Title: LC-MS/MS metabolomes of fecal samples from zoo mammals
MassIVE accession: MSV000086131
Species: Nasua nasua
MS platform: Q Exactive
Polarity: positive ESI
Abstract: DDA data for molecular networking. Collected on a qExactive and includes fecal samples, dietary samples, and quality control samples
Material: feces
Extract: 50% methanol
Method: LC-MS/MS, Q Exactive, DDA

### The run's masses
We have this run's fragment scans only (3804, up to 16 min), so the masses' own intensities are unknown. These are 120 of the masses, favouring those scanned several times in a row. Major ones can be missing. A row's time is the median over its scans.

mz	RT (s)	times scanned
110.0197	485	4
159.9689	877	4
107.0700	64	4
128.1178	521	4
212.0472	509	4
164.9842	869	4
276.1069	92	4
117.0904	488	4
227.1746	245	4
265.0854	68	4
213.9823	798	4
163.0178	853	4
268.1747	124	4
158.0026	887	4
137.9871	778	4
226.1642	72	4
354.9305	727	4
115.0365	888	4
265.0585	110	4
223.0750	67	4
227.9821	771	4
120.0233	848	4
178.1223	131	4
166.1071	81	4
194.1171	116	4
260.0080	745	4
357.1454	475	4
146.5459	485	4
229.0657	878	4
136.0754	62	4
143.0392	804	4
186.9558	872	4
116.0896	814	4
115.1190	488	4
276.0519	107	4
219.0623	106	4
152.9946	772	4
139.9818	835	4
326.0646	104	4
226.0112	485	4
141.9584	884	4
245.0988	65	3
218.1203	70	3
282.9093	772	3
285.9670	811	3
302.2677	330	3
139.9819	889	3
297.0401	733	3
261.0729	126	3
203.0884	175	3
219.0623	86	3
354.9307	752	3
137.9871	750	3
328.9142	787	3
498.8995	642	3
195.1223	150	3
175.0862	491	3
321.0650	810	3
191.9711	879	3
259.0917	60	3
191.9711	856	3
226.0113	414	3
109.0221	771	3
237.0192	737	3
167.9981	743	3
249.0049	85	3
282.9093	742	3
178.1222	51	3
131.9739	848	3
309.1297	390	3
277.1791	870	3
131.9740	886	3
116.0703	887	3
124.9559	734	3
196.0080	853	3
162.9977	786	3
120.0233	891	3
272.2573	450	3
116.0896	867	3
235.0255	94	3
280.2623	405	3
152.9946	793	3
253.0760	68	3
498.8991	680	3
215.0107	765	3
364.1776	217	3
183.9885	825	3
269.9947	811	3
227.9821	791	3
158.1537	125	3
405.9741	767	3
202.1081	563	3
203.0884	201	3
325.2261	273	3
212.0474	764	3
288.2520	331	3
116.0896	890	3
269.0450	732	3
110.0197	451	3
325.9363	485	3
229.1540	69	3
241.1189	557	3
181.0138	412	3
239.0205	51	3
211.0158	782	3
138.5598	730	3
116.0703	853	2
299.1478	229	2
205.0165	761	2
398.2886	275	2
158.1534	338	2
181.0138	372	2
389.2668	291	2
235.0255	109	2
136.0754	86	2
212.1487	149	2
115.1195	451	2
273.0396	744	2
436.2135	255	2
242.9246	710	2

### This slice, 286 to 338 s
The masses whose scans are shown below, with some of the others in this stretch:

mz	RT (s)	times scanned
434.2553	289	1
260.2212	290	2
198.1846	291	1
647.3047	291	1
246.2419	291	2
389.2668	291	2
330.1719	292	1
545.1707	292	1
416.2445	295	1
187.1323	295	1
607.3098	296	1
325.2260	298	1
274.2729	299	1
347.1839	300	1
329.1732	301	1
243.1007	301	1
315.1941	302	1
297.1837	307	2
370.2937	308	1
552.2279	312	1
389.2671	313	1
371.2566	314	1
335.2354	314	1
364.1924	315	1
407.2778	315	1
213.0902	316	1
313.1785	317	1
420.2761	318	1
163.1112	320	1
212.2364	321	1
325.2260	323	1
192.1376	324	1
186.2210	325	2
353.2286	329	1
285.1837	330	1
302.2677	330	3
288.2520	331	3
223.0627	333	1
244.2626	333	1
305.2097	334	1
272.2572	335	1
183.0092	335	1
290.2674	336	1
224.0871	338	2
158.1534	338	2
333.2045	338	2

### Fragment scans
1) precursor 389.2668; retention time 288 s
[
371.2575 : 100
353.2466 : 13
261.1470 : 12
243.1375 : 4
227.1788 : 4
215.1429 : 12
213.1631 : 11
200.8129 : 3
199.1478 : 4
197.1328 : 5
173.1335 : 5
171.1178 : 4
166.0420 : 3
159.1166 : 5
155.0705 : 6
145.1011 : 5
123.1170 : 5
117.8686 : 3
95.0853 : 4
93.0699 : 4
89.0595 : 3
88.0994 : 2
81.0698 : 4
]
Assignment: Composition C24H37O4+; not identified further. (p = 0.99). Class: Steroids and steroid derivatives.
Assigned peaks:
- 371.2575 C24H35O3+
- 353.2466 C24H33O2+
- 243.1375 C16H19O2+
- 215.1429 C15H19O+
- 213.1631 C16H21+
- 197.1328 C15H17+
- 171.1178 C13H15+
- 159.1166 C12H15+
- 155.0705 C8H11O3+
- 145.1011 C11H13+
- 123.1170 C9H15+
- 93.0699 C7H9+
- 81.0698 C6H9+
Ranked candidates:
- CC(CCC(=O)OO)C1CCC2C3C(O)CC4CC(O)CCC4(C)C3CC(O)C12C as [M+H-2H2O]+, p=11%
- alpha-Phocaecholic acid, CC(CC(O)C(=O)O)C1CCC2C3C(O)CC4CC(O)CCC4(C)C3CC(O)C12C as [M+H-2H2O]+, p=11%
- CC(CCC(=O)O)C1CC(=O)C2=C3CCC4CCCC(O)C4(C)C3CCC21C as [M+H]+, p=3%
- something else, p=75%

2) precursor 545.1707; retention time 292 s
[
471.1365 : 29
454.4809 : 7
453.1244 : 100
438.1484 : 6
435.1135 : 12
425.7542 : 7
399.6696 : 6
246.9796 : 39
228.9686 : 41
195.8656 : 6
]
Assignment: Tentative formulas, best first: C21H29N4O13+, score 0.23.

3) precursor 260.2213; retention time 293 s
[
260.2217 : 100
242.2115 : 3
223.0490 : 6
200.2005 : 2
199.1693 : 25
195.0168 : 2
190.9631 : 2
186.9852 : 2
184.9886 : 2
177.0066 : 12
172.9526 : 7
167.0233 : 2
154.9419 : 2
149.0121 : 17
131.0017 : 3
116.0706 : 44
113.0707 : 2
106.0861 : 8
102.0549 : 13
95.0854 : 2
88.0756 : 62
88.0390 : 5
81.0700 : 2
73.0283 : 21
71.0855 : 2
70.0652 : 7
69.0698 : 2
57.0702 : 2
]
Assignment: C14H30NO3+; most likely C14H29NO3 as [M+H]+. No structure assigned. (p = 0.96).
Assigned peaks:
- 260.2217 precursor
- 242.2115 C14H28NO2+
- 199.1693 C12H23O2+
- 116.0706 C5H10NO2+
- 106.0861 C4H12NO2+
- 102.0549 C4H8NO2+
- 88.0756 C4H10NO+
- 88.0390 C3H6NO2+
- 73.0283 C3H5O2+
- 70.0652 C4H8N+
Ranked candidates for C14H29NO3 [M+H]+:
- N,N-bis(2-hydroxyethyl)decanamide, CCCCCCCCCC(=O)N(CCO)CCO, p=41%
- something else, p=59%

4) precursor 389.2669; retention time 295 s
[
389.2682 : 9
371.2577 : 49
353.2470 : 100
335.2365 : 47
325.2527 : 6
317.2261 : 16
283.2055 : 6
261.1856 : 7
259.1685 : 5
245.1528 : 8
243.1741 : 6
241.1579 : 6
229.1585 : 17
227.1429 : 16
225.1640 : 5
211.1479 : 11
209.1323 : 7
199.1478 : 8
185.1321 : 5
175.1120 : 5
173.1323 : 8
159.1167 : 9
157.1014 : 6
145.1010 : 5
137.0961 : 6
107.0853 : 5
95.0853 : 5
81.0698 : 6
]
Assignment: Composition C24H37O4+; not identified further. (p = 1.00).
Assigned peaks:
- 389.2682 precursor
- 371.2577 C24H35O3+
- 353.2470 C24H33O2+
- 335.2365 C24H31O+
- 325.2527 C23H33O+
- 317.2261 C24H29+
- 283.2055 C20H27O+
- 261.1856 C17H25O2+
- 259.1685 C17H23O2+
- 245.1528 C16H21O2+
- 243.1741 C17H23O+
- 241.1579 C17H21O+
- 229.1585 C16H21O+
- 227.1429 C16H19O+
- 225.1640 C17H21+
- 211.1479 C16H19+
- 209.1323 C16H17+
- 199.1478 C15H19+
- 185.1321 C14H17+
- 175.1120 C12H15O+
- 173.1323 C13H17+
- 159.1167 C12H15+
- 157.1014 C12H13+
- 145.1010 C11H13+
- 137.0961 C9H13O+
- 107.0853 C8H11+
- 95.0853 C7H11+
- 81.0698 C6H9+

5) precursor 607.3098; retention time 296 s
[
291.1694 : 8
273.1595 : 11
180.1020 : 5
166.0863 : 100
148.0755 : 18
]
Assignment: Composition C33H43N4O7+; not identified further. (p = 0.97). Class: Tetrapyrroles and derivatives.
Assigned peaks:
- 291.1694 C16H23N2O3+
- 273.1595 C16H21N2O2+
- 180.1020 C10H14NO2+
- 166.0863 C9H12NO2+
- 148.0755 C9H10NO+

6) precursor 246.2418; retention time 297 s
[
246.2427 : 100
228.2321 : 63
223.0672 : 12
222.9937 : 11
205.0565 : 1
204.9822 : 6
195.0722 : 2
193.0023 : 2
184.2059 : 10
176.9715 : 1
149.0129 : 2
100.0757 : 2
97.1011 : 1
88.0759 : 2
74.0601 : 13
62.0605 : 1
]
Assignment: C14H32NO2+; most likely C14H31NO2 as [M+H]+. No structure assigned. (p = 0.98). Class: Organonitrogen compounds.
Assigned peaks:
- 246.2427 precursor
- 228.2321 C14H30NO+
- 184.2059 C12H26N+
- 74.0601 C3H8NO+
Ranked candidates for C14H31NO2 [M+H]+:
- 1-(2-hydroxyethylamino)dodecan-2-ol, CCCCCCCCCCC(O)CNCCO, p=40%
- 2-(2-hydroxyethylamino)dodecan-1-ol, CCCCCCCCCCC(CO)NCCO, p=6%
- something else, p=54%

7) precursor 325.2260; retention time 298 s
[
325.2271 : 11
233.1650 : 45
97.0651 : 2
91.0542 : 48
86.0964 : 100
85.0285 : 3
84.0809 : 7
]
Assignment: Composition C21H29N2O+; not identified further. (p = 1.00). Class: Carboxylic acids and derivatives.
Assigned peaks:
- 325.2271 precursor
- 233.1650 C14H21N2O+
- 91.0542 C7H7+
- 86.0964 C5H12N+
- 84.0809 C5H10N+

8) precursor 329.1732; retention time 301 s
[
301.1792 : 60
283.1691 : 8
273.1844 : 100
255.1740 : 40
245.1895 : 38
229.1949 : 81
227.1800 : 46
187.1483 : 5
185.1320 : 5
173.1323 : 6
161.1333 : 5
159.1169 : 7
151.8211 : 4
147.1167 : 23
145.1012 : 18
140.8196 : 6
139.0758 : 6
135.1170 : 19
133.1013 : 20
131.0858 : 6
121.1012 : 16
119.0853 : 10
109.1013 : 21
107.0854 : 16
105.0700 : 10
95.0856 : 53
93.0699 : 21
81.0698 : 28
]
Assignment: Composition C20H25O4+; not identified further. (p = 0.99).
Assigned peaks:
- 301.1792 C19H25O3+
- 283.1691 C19H23O2+
- 273.1844 C18H25O2+
- 255.1740 C18H23O+
- 245.1895 C17H25O+
- 229.1949 C17H25+
- 227.1800 C17H23+
- 187.1483 C14H19+
- 185.1320 C14H17+
- 173.1323 C13H17+
- 161.1333 C12H17+
- 159.1169 C12H15+
- 147.1167 C11H15+
- 145.1012 C11H13+
- 139.0758 C8H11O2+
- 135.1170 C10H15+
- 133.1013 C10H13+
- 131.0858 C10H11+
- 121.1012 C9H13+
- 119.0853 C9H11+
- 109.1013 C8H13+
- 107.0854 C8H11+
- 105.0700 C8H9+
- 95.0856 C7H11+
- 93.0699 C7H9+
- 81.0698 C6H9+

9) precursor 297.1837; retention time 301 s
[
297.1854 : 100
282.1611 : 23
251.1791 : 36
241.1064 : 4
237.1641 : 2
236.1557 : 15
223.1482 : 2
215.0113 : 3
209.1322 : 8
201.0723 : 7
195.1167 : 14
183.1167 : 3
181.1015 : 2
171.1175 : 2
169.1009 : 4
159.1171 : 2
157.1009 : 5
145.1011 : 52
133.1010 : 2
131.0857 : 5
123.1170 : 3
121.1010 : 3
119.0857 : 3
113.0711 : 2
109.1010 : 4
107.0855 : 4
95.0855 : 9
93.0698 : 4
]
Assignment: Tentative composition C20H25O2+. (p = 0.70).
Assigned peaks:
- 297.1854 precursor
- 282.1611 C19H22O2+•
- 251.1791 C19H23+
- 236.1557 C18H20+•
- 209.1322 C16H17+
- 195.1167 C15H15+
- 183.1167 C14H15+
- 181.1015 C14H13+
- 171.1175 C13H15+
- 169.1009 C13H13+
- 157.1009 C12H13+
- 145.1011 C11H13+
- 133.1010 C10H13+
- 131.0857 C10H11+
- 123.1170 C9H15+
- 121.1010 C9H13+
- 119.0857 C9H11+
- 109.1010 C8H13+
- 107.0855 C8H11+
- 95.0855 C7H11+
- 93.0698 C7H9+

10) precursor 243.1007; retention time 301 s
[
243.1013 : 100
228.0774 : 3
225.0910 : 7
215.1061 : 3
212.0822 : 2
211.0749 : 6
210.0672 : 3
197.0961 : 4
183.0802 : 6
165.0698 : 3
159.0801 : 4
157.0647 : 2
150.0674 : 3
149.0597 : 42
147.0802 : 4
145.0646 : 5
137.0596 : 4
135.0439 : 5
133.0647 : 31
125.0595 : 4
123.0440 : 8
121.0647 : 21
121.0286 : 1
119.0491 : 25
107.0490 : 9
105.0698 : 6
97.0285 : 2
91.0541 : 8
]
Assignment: Composition C15H15O3+; not identified further. (p = 1.00). Class: Stilbenes.
Assigned peaks:
- 243.1013 precursor
- 225.0910 C15H13O2+
- 215.1061 C14H15O2+
- 211.0749 C14H11O2+
- 197.0961 C14H13O+
- 183.0802 C13H11O+
- 165.0698 C13H9+
- 159.0801 C11H11O+
- 157.0647 C11H9O+
- 149.0597 C9H9O2+
- 147.0802 C10H11O+
- 145.0646 C10H9O+
- 137.0596 C8H9O2+
- 135.0439 C8H7O2+
- 133.0647 C9H9O+
- 125.0595 C7H9O2+
- 123.0440 C7H7O2+
- 121.0647 C8H9O+
- 119.0491 C8H7O+
- 107.0490 C7H7O+
- 105.0698 C8H9+
- 97.0285 C5H5O2+
- 91.0541 C7H7+

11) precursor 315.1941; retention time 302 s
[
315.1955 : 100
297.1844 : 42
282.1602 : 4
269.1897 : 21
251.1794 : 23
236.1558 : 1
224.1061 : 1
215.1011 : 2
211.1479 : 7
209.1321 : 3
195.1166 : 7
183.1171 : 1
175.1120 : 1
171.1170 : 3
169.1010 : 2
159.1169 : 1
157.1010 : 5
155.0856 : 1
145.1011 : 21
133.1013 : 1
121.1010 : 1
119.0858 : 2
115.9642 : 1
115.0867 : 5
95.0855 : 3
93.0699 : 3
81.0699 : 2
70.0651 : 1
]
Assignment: Composition C20H27O3+; not identified further. (p = 1.00).
Assigned peaks:
- 315.1955 precursor
- 297.1844 C20H25O2+
- 269.1897 C19H25O+
- 251.1794 C19H23+
- 211.1479 C16H19+
- 209.1321 C16H17+
- 195.1166 C15H15+
- 171.1170 C13H15+
- 169.1010 C13H13+
- 157.1010 C12H13+
- 145.1011 C11H13+
- 119.0858 C9H11+
- 95.0855 C7H11+
- 93.0699 C7H9+
- 81.0699 C6H9+

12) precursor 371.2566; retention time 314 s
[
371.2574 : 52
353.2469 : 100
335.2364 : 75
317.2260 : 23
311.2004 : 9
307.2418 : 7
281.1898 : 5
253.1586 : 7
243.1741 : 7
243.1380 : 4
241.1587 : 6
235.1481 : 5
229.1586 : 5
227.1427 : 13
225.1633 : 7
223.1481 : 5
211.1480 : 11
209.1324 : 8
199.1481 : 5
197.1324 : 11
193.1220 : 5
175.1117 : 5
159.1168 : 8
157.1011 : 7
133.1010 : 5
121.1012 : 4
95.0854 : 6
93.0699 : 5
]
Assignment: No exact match. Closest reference: Deoxycholic acid, CC(CCC(=O)O)C1CCC2C3CCC4CC(O)CCC4(C)C3CC(O)C12C ([M+H-H2O]+ 375.2894), shifted by -4.0313 (-H4). That gives C24H35O3+. Treat the relationship as a lead only.
Assigned peaks:
- 371.2574 precursor
- 353.2469 C24H33O2+
- 335.2364 C24H31O+
- 317.2260 C24H29+
- 307.2418 C23H31+
- 253.1586 C18H21O+
- 243.1741 C17H23O+
- 243.1380 C16H19O2+
- 229.1586 C16H21O+
- 225.1633 C17H21+
- 211.1480 C16H19+
- 199.1481 C15H19+
- 197.1324 C15H17+
- 193.1220 C12H17O2+
- 159.1168 C12H15+
- 157.1011 C12H13+
- 133.1010 C10H13+
- 121.1012 C9H13+
- 95.0854 C7H11+
- 93.0699 C7H9+

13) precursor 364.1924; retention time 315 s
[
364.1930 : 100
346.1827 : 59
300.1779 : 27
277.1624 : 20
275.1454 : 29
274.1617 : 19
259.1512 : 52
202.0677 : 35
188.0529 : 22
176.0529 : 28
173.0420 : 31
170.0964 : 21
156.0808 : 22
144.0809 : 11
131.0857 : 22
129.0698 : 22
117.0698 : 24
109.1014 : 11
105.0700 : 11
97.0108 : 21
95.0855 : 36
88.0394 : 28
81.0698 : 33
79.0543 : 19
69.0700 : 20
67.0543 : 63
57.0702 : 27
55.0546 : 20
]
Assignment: Tentative composition C20H30NO3S+. (p = 0.87).
Assigned peaks:
- 364.1930 precursor
- 346.1827 C20H28NO2S+
- 300.1779 C19H26NS+
- 277.1624 C17H25OS+
- 275.1454 C17H23OS+
- 274.1617 C17H24NS+
- 259.1512 C17H23S+
- 202.0677 C12H12NS+
- 188.0529 C11H10NS+
- 176.0529 C10H10NS+
- 173.0420 C11H9S+
- 170.0964 C12H12N+
- 156.0808 C11H10N+
- 144.0809 C10H10N+
- 131.0857 C10H11+
- 129.0698 C10H9+
- 117.0698 C9H9+
- 109.1014 C8H13+
- 105.0700 C8H9+
- 97.0108 C5H5S+
- 95.0855 C7H11+
- 88.0394 C3H6NO2+
- 81.0698 C6H9+
- 79.0543 C6H7+
- 69.0700 C5H9+
- 67.0543 C5H7+
- 57.0702 C4H9+
- 55.0546 C4H7+

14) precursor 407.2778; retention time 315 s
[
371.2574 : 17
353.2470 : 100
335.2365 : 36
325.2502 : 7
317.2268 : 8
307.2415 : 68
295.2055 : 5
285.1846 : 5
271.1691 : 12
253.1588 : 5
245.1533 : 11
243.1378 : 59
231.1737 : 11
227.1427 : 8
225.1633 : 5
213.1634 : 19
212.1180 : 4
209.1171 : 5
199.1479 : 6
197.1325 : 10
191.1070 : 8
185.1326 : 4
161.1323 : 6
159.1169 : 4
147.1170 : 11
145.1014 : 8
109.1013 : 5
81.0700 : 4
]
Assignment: 3-alpha-7-beta-12-keto, C24H38O5, [M+H]+, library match (level 2). SMILES CC(CCC(=O)O)C1CCC2C3C(O)CC4CC(O)CCC4(C)C3CC(=O)C12C. Class: Lipids and lipid-like molecules / Steroids and steroid derivatives.
Assigned peaks:
- 371.2574 C24H35O3+
- 353.2470 C24H33O2+
- 335.2365 C24H31O+
- 317.2268 C24H29+
- 307.2415 C23H31+
- 295.2055 C21H27O+
- 245.1533 C16H21O2+
- 231.1737 C16H23O+
- 213.1634 C16H21+
- 209.1171 C12H17O3+
- 199.1479 C15H19+
- 197.1325 C15H17+
- 191.1070 C12H15O2+
- 185.1326 C14H17+
- 161.1323 C12H17+
- 159.1169 C12H15+
- 147.1170 C11H15+
- 145.1014 C11H13+
- 109.1013 C8H13+
- 81.0700 C6H9+

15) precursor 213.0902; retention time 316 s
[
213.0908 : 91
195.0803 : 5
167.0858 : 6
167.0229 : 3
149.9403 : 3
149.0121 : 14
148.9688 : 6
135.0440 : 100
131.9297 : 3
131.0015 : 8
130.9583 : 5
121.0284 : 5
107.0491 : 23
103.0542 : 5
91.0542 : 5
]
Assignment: Composition C14H13O2+; not identified further. (p = 1.00).
Assigned peaks:
- 213.0908 precursor
- 195.0803 C14H11O+
- 167.0858 C13H11+
- 135.0440 C8H7O2+
- 121.0284 C7H5O2+
- 107.0491 C7H7O+
- 103.0542 C8H7+
- 91.0542 C7H7+

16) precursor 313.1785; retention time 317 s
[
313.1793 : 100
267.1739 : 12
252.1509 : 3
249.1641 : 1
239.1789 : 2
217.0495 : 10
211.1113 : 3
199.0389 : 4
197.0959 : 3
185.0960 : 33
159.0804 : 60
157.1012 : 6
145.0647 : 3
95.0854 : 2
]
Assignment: Composition C20H25O3+; not identified further. (p = 1.00). Class: Prenol lipids.
Assigned peaks:
- 313.1793 precursor
- 267.1739 C19H23O+
- 211.1113 C15H15O+
- 199.0389 C12H7O3+
- 197.0959 C14H13O+
- 185.0960 C13H13O+
- 159.0804 C11H11O+
- 157.1012 C12H13+
- 145.0647 C10H9O+

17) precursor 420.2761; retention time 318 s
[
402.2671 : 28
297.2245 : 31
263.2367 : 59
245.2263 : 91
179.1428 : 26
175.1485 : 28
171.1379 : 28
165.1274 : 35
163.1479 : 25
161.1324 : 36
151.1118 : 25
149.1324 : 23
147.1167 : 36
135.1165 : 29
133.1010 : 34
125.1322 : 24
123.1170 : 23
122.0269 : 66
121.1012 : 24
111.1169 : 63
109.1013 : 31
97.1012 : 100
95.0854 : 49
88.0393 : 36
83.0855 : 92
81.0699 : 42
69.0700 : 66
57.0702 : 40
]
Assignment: C21H42NO5S+; most likely C21H41NO5S as [M+H]+. No structure assigned. (p = 0.98).
Assigned peaks:
- 402.2671 C21H40NO4S+
- 297.2245 C18H33OS+
- 263.2367 C18H31O+
- 245.2263 C18H29+
- 179.1428 C12H19O+
- 175.1485 C13H19+
- 171.1379 C10H19O2+
- 165.1274 C11H17O+
- 163.1479 C12H19+
- 161.1324 C12H17+
- 151.1118 C10H15O+
- 149.1324 C11H17+
- 147.1167 C11H15+
- 135.1165 C10H15+
- 133.1010 C10H13+
- 125.1322 C9H17+
- 123.1170 C9H15+
- 122.0269 C3H8NO2S+
- 121.1012 C9H13+
- 111.1169 C8H15+
- 109.1013 C8H13+
- 97.1012 C7H13+
- 95.0854 C7H11+
- 88.0393 C3H6NO2+
- 83.0855 C6H11+
- 81.0699 C6H9+
- 69.0700 C5H9+
- 57.0702 C4H9+

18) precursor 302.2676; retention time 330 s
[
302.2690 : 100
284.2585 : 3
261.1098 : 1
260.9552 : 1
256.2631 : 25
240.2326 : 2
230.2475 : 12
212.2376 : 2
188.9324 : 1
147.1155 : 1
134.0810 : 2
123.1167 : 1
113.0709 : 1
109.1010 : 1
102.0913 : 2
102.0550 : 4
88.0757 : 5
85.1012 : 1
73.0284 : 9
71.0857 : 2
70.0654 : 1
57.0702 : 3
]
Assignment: C17H36NO3+; most likely C17H35NO3 as [M+H]+. No structure assigned. (p = 0.74).
Assigned peaks:
- 302.2690 precursor
- 284.2585 C17H34NO2+
- 256.2631 C16H34NO+
- 240.2326 C15H30NO+
- 230.2475 C14H32NO+
- 212.2376 C14H30N+
- 134.0810 C5H12NO3+
- 102.0913 C5H12NO+
- 102.0550 C4H8NO2+
- 88.0757 C4H10NO+
- 73.0284 C3H5O2+
- 71.0857 C5H11+
- 57.0702 C4H9+

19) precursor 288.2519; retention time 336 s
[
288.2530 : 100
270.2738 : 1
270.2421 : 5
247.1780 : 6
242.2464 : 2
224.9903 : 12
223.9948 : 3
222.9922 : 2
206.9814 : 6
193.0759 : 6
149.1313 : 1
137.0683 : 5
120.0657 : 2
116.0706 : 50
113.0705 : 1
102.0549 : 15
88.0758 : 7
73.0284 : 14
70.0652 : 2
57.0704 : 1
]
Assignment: C16H34NO3+; most likely C16H33NO3 as [M+H]+. No structure assigned. (p = 0.92). Class: Carboxylic acids and derivatives.
Assigned peaks:
- 288.2530 precursor
- 270.2421 C16H32NO2+
- 116.0706 C5H10NO2+
- 102.0549 C4H8NO2+
- 88.0758 C4H10NO+
- 73.0284 C3H5O2+
Ranked candidates for C16H33NO3 [M+H]+:
- 2-(dodecylamino)-3-hydroxybutanoic acid, CCCCCCCCCCCCNC(C(=O)O)C(C)O, p=11%
- Lauryl diethanolamide, CCCCCCCCCCCC(=O)N(CCO)CCO, p=8%
- something else, p=81%

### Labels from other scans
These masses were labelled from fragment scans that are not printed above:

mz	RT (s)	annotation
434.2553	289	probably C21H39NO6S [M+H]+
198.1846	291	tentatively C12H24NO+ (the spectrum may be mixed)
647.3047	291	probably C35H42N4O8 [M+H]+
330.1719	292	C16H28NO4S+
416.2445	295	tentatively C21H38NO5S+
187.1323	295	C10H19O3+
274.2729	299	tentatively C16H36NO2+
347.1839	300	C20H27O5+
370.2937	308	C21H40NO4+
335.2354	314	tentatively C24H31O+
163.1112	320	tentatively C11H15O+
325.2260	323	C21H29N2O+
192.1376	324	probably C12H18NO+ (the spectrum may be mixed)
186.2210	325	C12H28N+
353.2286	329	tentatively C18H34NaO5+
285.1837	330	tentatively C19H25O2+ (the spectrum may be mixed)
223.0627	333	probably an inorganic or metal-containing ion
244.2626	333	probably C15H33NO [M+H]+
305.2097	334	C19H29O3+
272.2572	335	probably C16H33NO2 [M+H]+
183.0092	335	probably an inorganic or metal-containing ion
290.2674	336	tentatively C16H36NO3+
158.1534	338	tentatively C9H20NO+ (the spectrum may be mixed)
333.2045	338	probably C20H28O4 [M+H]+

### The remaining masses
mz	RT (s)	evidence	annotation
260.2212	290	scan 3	probably C14H29NO3 [M+H]+
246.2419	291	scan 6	probably C14H31NO2 [M+H]+
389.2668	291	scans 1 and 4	C24H37O4+
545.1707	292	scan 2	no label
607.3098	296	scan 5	C33H43N4O7+
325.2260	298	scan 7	C21H29N2O+
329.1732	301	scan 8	C20H25O4+
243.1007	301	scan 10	C15H15O3+
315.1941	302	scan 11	C20H27O3+
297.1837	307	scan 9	tentatively C20H25O2+
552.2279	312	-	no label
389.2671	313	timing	probably [M+H-H2O]+ of the molecule that gives 407.2778 (putatively 3-alpha-7-beta-12-keto)
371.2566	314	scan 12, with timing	probably [M+H-2H2O]+ of the molecule that gives 407.2778 (putatively 3-alpha-7-beta-12-keto)
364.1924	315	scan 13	tentatively C20H30NO3S+
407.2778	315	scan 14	putatively 3-alpha-7-beta-12-keto, C24H38O5 [M+H]+
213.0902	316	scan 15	C14H13O2+
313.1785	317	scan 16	C20H25O3+
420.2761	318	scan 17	probably C21H41NO5S [M+H]+
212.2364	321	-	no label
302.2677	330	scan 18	probably C17H35NO3 [M+H]+
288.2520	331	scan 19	probably C16H33NO3 [M+H]+
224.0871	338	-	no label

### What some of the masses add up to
- At 315 s, 3 masses probably come from one molecule, putatively 3-alpha-7-beta-12-keto (C24H38O5): 407.2778 [M+H]+, 389.2671 [M+H-H2O]+ and 371.2566 [M+H-2H2O]+.